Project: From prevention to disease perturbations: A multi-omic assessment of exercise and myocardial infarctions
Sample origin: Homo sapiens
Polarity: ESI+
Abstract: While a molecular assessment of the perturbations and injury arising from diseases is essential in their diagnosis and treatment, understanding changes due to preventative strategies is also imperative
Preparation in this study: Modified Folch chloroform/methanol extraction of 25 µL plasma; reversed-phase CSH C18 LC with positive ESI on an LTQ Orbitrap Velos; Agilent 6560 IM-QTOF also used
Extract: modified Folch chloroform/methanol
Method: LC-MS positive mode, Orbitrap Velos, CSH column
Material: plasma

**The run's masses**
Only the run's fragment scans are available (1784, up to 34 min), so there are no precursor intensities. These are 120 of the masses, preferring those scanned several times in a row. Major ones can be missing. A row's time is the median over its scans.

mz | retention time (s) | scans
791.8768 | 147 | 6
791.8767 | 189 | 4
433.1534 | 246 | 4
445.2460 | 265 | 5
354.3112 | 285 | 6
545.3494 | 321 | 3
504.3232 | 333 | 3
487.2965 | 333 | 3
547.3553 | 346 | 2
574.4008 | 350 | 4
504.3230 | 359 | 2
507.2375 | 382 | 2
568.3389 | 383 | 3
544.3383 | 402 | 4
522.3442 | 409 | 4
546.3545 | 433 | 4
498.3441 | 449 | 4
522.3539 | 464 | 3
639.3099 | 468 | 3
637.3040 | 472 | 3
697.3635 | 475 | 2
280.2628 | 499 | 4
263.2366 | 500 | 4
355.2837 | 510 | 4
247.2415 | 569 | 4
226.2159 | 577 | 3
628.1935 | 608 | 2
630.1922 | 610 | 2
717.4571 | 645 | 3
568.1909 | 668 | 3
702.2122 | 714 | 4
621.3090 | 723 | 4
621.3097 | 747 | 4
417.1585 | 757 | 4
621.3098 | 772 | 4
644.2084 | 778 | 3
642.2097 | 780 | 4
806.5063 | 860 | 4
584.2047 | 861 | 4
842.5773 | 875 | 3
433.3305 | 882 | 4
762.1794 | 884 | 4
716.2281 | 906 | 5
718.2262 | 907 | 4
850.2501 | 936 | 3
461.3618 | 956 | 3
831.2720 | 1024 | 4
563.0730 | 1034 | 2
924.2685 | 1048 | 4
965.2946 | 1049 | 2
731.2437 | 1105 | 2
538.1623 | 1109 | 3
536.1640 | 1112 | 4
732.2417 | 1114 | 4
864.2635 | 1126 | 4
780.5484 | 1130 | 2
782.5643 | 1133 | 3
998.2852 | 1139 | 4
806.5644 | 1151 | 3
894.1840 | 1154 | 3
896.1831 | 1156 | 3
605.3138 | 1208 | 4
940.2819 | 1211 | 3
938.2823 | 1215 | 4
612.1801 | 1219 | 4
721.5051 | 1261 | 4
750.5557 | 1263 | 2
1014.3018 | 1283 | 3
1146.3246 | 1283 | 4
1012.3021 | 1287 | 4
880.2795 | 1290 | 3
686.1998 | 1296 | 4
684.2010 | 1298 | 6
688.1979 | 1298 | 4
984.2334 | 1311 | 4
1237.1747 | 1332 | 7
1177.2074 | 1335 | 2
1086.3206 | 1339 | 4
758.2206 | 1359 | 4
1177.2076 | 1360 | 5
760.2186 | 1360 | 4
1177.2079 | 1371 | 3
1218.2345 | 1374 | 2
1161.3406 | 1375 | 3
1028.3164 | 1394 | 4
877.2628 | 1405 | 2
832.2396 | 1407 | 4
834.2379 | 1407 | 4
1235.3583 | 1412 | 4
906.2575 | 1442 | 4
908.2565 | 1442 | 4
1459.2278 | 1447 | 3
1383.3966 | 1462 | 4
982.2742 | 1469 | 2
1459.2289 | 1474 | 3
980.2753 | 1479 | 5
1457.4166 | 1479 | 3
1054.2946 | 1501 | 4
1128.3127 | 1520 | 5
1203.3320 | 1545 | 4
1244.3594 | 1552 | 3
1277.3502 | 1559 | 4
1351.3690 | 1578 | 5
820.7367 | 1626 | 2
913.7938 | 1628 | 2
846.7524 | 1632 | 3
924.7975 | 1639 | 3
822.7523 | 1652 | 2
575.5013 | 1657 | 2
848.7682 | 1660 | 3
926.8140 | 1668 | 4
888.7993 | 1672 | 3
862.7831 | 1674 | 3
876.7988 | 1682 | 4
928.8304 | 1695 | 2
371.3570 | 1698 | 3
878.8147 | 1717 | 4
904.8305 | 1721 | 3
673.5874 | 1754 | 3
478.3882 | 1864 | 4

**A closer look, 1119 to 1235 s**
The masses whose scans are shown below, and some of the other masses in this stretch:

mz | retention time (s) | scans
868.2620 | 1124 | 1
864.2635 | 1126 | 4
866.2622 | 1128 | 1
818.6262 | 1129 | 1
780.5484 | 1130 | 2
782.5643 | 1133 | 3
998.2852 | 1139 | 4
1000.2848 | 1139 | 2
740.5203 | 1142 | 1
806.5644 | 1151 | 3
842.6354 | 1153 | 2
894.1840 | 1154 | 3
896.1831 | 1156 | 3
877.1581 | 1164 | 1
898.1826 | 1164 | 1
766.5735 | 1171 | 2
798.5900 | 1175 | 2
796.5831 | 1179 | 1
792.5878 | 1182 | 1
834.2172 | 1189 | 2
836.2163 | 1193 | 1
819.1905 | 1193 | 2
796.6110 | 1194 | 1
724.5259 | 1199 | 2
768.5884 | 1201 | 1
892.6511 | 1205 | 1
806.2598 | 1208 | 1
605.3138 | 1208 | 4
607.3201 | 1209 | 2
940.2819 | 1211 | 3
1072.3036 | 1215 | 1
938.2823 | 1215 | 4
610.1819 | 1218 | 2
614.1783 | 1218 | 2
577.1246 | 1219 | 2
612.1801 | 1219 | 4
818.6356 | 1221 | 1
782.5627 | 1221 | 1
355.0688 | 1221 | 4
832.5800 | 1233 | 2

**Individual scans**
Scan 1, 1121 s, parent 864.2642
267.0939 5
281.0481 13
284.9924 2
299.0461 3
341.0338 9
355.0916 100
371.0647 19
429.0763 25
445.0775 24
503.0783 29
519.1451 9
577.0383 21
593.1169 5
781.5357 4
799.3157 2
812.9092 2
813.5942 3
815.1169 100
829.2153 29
Reads as siloxane background ion. A better scan would help confirm this. Confidence 0.93.

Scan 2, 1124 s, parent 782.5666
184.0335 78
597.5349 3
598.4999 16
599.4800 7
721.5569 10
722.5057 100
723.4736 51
Ion formula C44H81NO8P+; adduct and structure open. A better scan would help confirm this.

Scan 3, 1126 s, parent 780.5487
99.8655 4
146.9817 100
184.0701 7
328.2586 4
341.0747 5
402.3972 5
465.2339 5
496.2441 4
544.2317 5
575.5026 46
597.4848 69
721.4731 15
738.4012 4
Ion C42H80NNaO8P+, likely [M+Na]+ of C42H80NO8P; structure open. Confidence 0.82. Likely class: Glycerophospholipids.
Peak assignments: 146.9817: C2H5NaO4P+ | 341.0747: C13H19NaO7P+ | 496.2441: C23H40NNaO7P+

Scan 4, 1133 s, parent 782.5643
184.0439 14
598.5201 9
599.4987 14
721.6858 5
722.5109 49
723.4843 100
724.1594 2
Ion formula probably C44H81NO8P+. A better scan would help confirm this.

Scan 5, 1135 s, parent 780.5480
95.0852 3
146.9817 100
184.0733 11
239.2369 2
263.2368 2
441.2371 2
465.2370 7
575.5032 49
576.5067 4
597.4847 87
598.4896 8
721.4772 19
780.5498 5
Ion C42H80NNaO8P+, likely [M+Na]+ of C42H80NO8P; structure open. Confidence 0.83.
Peak assignments: 146.9817: C2H5NaO4P+ | 465.2370: C23H39NaO6P+ | 721.4772: C39H71NaO8P+ loss of C3H9N | 780.5498: C42H80NNaO8P+ (precursor)

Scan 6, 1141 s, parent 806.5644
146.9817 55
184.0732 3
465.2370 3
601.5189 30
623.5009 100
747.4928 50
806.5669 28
Ion formula probably C44H82NNaO8P+. Confidence 0.74.
Peak assignments: 146.9817: C2H5NaO4P+ | 747.4928: C41H73NaO8P+ loss of C3H9N | 806.5669: C44H82NNaO8P+ (precursor)

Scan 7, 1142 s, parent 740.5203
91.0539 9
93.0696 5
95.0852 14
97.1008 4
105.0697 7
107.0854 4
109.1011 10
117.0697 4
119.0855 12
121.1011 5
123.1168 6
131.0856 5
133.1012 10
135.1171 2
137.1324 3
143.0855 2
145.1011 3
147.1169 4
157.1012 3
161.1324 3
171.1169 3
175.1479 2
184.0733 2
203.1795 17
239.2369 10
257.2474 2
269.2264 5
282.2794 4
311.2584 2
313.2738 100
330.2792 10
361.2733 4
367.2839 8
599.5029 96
Fragments are those of a phosphatidylethanolamine. Mass fits PE 36:4, C41H74NO8P, as [M+H]+. Only the total of carbons and double bonds is known.
Peak assignments: 91.0539: C7H7+ | 93.0696: C7H9+ | 95.0852: C7H11+ | 105.0697: C8H9+ | 109.1011: C8H13+ | 117.0697: C9H9+ | 119.0855: C9H11+ | 121.1011: C9H13+ | 123.1168: C9H15+ | 131.0856: C10H11+ | 133.1012: C10H13+ | 147.1169: C11H15+ | 203.1795: C15H23+ | 239.2369: C16H31O+ | 269.2264: C20H29+ | 313.2738: C19H37O3+ | 330.2792: C22H36NO+ | 361.2733: C23H37O3+ | 367.2839: C22H39O4+ | 599.5029: C39H67O4+ loss of C2H8NO4P

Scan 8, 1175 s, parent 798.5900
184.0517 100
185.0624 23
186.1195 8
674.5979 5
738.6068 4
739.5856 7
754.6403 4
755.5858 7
A weak lead: PE 40:4, C45H82NO8P, [M+H]+. The selected precursor is its M+2 isotope peak. Confidence 0.69.

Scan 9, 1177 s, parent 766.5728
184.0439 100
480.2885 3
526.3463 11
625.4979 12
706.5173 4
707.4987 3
Ion formula probably C44H81NO7P+. Confidence 0.51.
Peak assignments: 625.4979: C37H70O5P+ loss of C7H11NO2

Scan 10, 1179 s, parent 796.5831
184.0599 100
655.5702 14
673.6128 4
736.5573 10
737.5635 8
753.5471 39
Ion formula probably C45H83NO8P+.
Peak assignments: 184.0599: C8H10NO4+

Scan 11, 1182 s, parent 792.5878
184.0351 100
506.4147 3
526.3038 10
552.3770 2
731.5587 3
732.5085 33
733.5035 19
Ion formula probably C46H83NO7P+. A better scan would help confirm this.

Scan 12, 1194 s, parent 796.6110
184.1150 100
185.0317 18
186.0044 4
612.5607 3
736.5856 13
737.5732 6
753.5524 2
Ion formula probably C46H85NO7P+. The selected precursor is its M+2 isotope peak.

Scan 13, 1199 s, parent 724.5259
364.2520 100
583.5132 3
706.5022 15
Ion formula probably C41H75NO7P+. Confidence 0.61.

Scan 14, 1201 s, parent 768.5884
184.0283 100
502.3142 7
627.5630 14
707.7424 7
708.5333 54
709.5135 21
A weak lead: PC O-36:4, C44H82NO7P, [M+H]+. Confidence 0.57.
Peak assignments: 184.0283: C8H9O3P+• | 708.5333: C41H75NO6P+ loss of C3H8O | 709.5135: C41H74O7P+ loss of C3H9N

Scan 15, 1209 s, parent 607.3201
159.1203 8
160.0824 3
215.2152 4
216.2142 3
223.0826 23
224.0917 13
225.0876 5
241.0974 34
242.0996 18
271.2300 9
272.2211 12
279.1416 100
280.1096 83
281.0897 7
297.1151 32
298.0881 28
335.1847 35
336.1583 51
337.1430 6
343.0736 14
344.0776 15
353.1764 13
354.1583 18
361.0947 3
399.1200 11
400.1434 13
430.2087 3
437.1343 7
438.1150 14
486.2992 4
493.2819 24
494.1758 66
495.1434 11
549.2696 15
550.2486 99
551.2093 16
Ion formula probably C33H51O6P2+. The selected precursor is its M+2 isotope peak.

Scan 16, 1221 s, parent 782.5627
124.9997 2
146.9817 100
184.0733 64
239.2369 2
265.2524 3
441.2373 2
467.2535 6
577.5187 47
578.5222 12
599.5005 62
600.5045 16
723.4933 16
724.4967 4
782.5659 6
Lipid PC 34:1 (C42H82NO8P, [M+Na]+); chains and positions are not fixed. Confidence 0.96.
Peak assignments: 146.9817: C2H5NaO4P+ | 467.2535: C23H41NaO6P+ | 723.4933: C39H73NaO8P+ loss of C3H9N | 782.5659: C42H82NNaO8P+ (precursor)

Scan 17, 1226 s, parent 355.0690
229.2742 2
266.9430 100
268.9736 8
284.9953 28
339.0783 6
Reads as siloxane background ion. A better scan would help confirm this. Confidence 0.93.

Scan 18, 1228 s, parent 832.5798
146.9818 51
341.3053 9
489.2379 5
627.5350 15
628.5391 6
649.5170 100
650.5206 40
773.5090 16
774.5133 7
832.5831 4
Ion formula probably C46H84NNaO8P+. Confidence 0.77. Likely class: Glycerophospholipids.
Peak assignments: 146.9818: C2H5NaO4P+ | 341.3053: C21H41O3+ | 489.2379: C25H39NaO6P+ | 773.5090: C43H75NaO8P+ loss of C3H9N | 832.5831: C46H84NNaO8P+ (precursor)

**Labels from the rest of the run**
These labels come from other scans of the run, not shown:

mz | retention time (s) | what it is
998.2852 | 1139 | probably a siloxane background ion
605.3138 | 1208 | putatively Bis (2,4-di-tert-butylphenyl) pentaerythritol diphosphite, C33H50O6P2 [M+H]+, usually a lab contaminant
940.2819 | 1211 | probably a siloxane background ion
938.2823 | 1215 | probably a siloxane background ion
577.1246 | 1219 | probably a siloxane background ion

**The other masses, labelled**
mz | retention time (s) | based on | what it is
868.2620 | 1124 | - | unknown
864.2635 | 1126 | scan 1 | probably a siloxane background ion
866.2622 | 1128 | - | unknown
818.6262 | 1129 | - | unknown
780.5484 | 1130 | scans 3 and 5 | probably C42H80NO8P [M+Na]+
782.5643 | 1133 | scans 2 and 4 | probably C44H81NO8P+
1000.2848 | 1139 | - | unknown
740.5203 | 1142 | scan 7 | PE 36:4, C41H74NO8P [M+H]+
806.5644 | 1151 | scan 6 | tentatively C44H82NNaO8P+
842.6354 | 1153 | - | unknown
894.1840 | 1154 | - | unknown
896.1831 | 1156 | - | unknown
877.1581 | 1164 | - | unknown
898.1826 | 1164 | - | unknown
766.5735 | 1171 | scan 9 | tentatively C44H81NO7P+
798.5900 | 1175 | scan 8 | perhaps an isotope peak of C45H83NO8P+
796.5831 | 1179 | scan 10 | tentatively C45H83NO8P+
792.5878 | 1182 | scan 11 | tentatively C46H83NO7P+
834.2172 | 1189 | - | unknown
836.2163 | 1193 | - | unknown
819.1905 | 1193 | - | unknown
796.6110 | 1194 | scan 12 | perhaps an isotope peak of C46H85NO7P+
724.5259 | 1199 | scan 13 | tentatively C41H75NO7P+
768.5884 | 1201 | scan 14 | tentatively PC O-36:4, C44H82NO7P [M+H]+
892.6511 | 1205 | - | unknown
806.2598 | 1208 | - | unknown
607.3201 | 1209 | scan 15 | perhaps an isotope peak of C33H51O6P2+
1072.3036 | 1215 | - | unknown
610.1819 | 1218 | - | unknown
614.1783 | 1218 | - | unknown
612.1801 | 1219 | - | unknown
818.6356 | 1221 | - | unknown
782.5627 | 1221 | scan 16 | PC 34:1, C42H82NO8P [M+Na]+
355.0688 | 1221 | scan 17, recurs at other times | probably a siloxane background ion (perhaps background, or a peak's tail)
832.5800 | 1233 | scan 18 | tentatively C46H84NNaO8P+